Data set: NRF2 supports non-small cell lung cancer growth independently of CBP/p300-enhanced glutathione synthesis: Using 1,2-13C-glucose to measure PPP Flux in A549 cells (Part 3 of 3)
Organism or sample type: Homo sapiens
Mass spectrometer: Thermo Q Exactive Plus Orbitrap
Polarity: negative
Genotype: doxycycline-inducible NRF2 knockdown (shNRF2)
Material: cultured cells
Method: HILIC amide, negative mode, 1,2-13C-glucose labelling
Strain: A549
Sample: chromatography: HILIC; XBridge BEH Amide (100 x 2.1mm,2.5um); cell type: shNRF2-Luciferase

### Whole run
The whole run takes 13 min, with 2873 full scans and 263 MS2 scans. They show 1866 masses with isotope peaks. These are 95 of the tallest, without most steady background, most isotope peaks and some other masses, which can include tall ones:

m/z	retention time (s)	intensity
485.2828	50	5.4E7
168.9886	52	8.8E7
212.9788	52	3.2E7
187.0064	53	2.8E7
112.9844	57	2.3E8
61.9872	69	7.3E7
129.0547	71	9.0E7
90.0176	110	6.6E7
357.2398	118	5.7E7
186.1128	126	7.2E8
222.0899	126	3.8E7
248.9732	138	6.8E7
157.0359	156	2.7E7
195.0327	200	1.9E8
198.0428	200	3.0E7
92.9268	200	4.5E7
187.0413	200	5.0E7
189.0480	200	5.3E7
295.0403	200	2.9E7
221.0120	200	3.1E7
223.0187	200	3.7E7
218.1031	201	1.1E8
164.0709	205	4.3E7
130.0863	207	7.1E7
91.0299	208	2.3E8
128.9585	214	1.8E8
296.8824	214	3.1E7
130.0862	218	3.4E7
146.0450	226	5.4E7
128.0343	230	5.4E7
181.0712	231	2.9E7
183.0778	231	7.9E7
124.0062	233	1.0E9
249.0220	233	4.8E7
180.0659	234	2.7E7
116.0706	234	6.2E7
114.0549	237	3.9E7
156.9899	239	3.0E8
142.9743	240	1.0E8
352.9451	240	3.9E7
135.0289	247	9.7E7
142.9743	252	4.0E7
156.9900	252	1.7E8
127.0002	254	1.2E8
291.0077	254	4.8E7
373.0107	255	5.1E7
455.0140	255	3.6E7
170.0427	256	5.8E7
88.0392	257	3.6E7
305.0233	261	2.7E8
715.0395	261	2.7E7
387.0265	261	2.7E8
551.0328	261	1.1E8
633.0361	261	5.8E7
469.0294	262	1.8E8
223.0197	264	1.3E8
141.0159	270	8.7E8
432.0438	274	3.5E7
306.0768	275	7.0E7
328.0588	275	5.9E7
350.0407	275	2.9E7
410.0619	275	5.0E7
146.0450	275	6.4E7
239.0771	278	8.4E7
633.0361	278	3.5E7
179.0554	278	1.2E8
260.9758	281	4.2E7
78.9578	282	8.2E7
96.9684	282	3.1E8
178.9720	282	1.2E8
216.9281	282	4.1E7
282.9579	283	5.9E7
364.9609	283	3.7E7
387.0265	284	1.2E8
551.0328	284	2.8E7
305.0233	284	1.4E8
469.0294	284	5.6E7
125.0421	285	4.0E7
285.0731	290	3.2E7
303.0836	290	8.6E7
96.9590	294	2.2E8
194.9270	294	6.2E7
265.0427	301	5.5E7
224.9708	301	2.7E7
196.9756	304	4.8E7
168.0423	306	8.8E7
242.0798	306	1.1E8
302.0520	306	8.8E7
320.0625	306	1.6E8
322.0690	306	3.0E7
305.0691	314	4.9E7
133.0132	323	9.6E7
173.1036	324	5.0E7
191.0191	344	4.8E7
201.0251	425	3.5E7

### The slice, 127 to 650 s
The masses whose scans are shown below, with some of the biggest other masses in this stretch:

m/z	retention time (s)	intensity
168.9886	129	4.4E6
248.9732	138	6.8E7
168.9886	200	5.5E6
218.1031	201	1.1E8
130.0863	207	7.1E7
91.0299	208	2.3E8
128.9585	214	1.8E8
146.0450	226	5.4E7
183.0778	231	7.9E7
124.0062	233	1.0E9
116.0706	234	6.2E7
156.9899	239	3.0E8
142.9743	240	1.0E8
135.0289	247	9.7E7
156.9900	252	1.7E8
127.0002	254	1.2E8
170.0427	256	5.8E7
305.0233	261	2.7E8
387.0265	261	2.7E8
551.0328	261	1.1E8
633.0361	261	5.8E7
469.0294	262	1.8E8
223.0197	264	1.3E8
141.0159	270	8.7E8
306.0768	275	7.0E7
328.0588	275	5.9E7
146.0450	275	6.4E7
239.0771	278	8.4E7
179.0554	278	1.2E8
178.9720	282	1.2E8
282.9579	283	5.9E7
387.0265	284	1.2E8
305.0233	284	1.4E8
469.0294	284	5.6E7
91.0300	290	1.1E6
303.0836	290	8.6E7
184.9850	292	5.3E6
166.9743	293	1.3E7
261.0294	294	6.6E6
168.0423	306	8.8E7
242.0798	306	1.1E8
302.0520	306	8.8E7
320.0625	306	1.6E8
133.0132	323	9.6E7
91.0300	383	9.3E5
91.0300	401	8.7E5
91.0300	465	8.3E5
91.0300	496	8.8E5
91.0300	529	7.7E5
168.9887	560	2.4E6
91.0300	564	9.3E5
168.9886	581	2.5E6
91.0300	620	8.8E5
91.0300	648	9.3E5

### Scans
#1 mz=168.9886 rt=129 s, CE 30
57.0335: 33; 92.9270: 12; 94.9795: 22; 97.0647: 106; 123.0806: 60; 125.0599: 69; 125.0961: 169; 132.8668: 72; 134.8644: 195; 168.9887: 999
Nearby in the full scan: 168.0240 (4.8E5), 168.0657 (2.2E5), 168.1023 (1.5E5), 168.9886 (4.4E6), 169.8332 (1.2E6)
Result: Likely inorganic or metal-containing ion.

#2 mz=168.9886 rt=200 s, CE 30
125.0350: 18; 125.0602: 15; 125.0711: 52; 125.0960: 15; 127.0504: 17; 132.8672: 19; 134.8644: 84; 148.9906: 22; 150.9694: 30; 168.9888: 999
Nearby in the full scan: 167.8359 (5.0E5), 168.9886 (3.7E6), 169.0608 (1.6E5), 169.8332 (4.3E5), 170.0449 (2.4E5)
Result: Likely inorganic or metal-containing ion. This scan alone may not settle the call.

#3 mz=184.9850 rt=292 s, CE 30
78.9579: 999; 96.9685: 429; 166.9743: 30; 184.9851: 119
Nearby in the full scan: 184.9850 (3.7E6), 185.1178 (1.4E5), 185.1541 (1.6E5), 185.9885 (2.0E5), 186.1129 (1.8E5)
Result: Tentatively 3-phosphoglyceric acid, O=C(O)C(O)COP(=O)(O)O (C3H7O7P, [M-H]-).
Ranked candidates for C3H7O7P [M-H]-: 3-phosphoglyceric acid, O=C(O)C(O)COP(=O)(O)O: 59%; 2-phosphoglyceric acid, O=C(O)C(CO)OP(=O)(O)O: 22%; phosphono 2,3-dihydroxypropanoate, O=C(OP(=O)(O)O)C(O)CO: 3%; other: 16%
Assigned peaks: 78.9579 O3P-; 96.9685 H2O4P- (loss of C3H4O3); 184.9851 C3H6O7P- precursor

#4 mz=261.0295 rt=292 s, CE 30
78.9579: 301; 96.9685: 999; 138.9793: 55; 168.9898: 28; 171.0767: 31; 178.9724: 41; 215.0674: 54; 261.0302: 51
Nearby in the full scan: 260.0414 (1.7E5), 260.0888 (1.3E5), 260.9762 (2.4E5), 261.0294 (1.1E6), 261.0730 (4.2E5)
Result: Likely inorganic or metal-containing ion. This scan alone may not settle the call.

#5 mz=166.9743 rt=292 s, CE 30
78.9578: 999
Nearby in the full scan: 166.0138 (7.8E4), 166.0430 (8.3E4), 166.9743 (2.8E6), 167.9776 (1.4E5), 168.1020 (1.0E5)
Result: Appears at about the same time as scan 3, and together they fit one molecule, C3H7O7P, as [M-H]- there and [M-H-H2O]- here. So this ion is probably C3H4O6P-.
Assigned peaks: 78.9578 O3P- (loss of C3H4O3)

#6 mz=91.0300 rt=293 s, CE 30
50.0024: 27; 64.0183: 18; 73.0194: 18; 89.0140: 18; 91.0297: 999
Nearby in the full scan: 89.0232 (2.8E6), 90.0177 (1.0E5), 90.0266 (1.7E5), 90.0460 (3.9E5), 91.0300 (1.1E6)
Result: Tentative composition C5H3N2-.
Ranked candidates for C5H4N2 [M-H]-: Pyrrole-2-carbonitrile, N#Cc1ccc[nH]1: 26%; pent-2-enedinitrile, N#CC=CCC#N: 6%; 1H-pyrrole-3-carbonitrile, N#Cc1cc[nH]c1: 5%; other: 63%
Assigned peaks: 50.0024 C3N- (loss of C2H3N); 64.0183 C4H2N- (loss of HCN); 91.0297 C5H3N2- precursor

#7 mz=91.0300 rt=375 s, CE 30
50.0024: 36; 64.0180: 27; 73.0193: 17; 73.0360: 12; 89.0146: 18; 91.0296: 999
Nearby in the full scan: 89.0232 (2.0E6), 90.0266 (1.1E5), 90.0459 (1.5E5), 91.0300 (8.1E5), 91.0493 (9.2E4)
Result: Composition C5H3N2-; not identified further. This scan alone may not settle the call.
Ranked candidates for C5H4N2 [M-H]-: Pyrrole-2-carbonitrile, N#Cc1ccc[nH]1: 20%; 1H-pyrrole-3-carbonitrile, N#Cc1cc[nH]c1: 10%; other: 70%
Assigned peaks: 50.0024 C3N- (loss of C2H3N); 64.0180 C4H2N- (loss of HCN); 91.0296 C5H3N2- precursor

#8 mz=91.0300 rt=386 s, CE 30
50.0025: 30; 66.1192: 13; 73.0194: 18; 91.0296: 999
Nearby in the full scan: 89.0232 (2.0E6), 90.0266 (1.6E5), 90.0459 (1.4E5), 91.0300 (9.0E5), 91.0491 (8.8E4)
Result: Composition C5H3N2-; not identified further. This scan alone may not settle the call.

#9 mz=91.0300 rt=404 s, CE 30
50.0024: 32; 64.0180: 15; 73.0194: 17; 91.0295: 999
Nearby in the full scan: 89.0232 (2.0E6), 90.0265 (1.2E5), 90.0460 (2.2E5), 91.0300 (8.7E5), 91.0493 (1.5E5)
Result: C5H3N2-; most likely C5H4N2 as [M-H]-. No structure assigned. This scan alone may not settle the call.
Ranked candidates for C5H4N2 [M-H]-: Pyrrole-2-carbonitrile, N#Cc1ccc[nH]1: 31%; 1H-pyrrole-3-carbonitrile, N#Cc1cc[nH]c1: 5%; pent-2-enedinitrile, N#CC=CCC#N: 3%; other: 61%
Assigned peaks: 50.0024 C3N- (loss of C2H3N); 64.0180 C4H2N- (loss of HCN); 91.0295 C5H3N2- precursor

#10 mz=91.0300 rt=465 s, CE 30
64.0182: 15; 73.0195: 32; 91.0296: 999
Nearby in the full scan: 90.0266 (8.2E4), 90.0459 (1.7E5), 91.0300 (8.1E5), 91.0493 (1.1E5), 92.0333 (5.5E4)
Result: Composition C5H3N2-; not identified further. This scan alone may not settle the call.

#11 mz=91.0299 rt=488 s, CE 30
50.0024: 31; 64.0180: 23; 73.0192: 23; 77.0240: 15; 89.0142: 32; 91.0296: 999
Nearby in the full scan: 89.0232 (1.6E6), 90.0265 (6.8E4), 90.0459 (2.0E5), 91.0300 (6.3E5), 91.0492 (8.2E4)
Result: Composition C5H3N2-; not identified further. This scan alone may not settle the call.

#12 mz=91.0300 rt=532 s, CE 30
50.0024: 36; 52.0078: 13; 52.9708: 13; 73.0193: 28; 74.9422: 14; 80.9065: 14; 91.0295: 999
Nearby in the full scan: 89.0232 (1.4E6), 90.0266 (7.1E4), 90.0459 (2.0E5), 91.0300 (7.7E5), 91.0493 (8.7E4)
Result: Composition C5H3N2-; not identified further. This scan alone may not settle the call.

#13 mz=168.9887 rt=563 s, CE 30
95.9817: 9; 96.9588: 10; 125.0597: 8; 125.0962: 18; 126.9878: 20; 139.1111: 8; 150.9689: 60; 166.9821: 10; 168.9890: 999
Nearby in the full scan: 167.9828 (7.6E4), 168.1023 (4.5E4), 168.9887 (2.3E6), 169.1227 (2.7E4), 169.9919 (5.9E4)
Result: Likely inorganic or metal-containing ion. This scan alone may not settle the call.

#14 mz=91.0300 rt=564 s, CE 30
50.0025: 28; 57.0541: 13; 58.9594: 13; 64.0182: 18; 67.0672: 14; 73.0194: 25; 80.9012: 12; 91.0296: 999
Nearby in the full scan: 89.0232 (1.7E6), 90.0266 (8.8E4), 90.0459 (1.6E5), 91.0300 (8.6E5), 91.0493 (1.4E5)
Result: Composition C5H3N2-; not identified further. This scan alone may not settle the call.

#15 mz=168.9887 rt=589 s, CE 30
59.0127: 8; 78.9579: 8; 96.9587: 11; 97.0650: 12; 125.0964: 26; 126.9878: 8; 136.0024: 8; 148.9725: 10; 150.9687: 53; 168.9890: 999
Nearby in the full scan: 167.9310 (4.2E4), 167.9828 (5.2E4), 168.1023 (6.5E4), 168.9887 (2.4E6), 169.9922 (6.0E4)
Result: Likely inorganic or metal-containing ion. This scan alone may not settle the call.

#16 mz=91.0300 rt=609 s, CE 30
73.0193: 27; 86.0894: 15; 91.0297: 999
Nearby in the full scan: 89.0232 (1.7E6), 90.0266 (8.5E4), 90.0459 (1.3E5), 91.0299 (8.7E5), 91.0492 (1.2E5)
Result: Tentative composition C5H3N2-. This scan alone may not settle the call.

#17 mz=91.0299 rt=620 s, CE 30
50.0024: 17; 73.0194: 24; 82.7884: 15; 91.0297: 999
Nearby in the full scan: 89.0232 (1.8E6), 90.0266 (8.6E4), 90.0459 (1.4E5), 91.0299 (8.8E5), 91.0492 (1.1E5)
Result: Composition C5H3N2-; not identified further. This scan alone may not settle the call.

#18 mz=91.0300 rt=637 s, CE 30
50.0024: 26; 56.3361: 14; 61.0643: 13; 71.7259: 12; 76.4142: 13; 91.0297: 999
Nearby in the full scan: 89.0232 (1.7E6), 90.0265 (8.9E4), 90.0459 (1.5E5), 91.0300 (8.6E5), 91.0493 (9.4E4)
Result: Composition C5H3N2-; not identified further. This scan alone may not settle the call.

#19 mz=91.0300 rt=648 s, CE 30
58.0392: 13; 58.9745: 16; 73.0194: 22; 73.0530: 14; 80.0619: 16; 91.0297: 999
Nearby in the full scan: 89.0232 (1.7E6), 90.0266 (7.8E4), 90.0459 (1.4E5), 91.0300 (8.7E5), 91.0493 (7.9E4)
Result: Composition C5H3N2-; not identified further. This scan alone may not settle the call.

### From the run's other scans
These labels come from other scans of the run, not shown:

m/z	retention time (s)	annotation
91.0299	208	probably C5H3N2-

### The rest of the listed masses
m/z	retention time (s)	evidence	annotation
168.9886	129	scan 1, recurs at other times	probably an inorganic or metal-containing ion (perhaps background, or a peak's tail)
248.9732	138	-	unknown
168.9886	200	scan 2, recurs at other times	probably an inorganic or metal-containing ion (perhaps background, or a peak's tail)
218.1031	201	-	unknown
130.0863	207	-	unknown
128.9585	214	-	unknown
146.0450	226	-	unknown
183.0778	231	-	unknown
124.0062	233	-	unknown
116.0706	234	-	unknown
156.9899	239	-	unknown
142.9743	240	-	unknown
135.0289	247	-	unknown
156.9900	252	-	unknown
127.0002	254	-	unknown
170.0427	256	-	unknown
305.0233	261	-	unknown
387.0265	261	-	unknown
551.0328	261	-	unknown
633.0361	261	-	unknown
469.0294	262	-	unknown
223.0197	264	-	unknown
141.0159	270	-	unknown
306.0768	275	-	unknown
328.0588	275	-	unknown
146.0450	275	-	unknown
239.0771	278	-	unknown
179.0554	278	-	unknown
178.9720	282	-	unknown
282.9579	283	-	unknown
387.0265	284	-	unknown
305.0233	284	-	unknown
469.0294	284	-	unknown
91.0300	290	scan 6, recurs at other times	tentatively C5H3N2- (perhaps background, or a peak's tail)
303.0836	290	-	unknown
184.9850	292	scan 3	tentatively 3-phosphoglyceric acid, C3H7O7P [M-H]-
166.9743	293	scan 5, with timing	probably [M-H-H2O]- of the molecule that gives 184.9850 (tentatively 3-phosphoglyceric acid)
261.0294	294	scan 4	probably an inorganic or metal-containing ion
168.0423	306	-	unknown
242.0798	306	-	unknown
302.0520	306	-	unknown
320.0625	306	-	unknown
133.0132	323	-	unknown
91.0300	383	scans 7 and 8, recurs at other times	probably C5H3N2- (perhaps background, or a peak's tail)
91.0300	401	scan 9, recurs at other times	probably C5H4N2 [M-H]- (perhaps background, or a peak's tail)
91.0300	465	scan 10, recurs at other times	probably C5H3N2- (perhaps background, or a peak's tail)
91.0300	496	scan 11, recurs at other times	probably C5H3N2- (perhaps background, or a peak's tail)
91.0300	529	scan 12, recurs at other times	probably C5H3N2- (perhaps background, or a peak's tail)
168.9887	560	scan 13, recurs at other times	probably an inorganic or metal-containing ion (perhaps background, or a peak's tail)
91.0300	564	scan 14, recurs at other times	probably C5H3N2- (perhaps background, or a peak's tail)
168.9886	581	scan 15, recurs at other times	probably an inorganic or metal-containing ion (perhaps background, or a peak's tail)
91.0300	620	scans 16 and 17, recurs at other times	tentatively C5H3N2- (perhaps background, or a peak's tail)
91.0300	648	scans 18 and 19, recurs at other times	probably C5H3N2- (perhaps background, or a peak's tail)

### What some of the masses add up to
- At 292 s, 2 masses probably come from one molecule, tentatively 3-phosphoglyceric acid (C3H7O7P): 184.9850 [M-H]- and 166.9743 [M-H-H2O]-.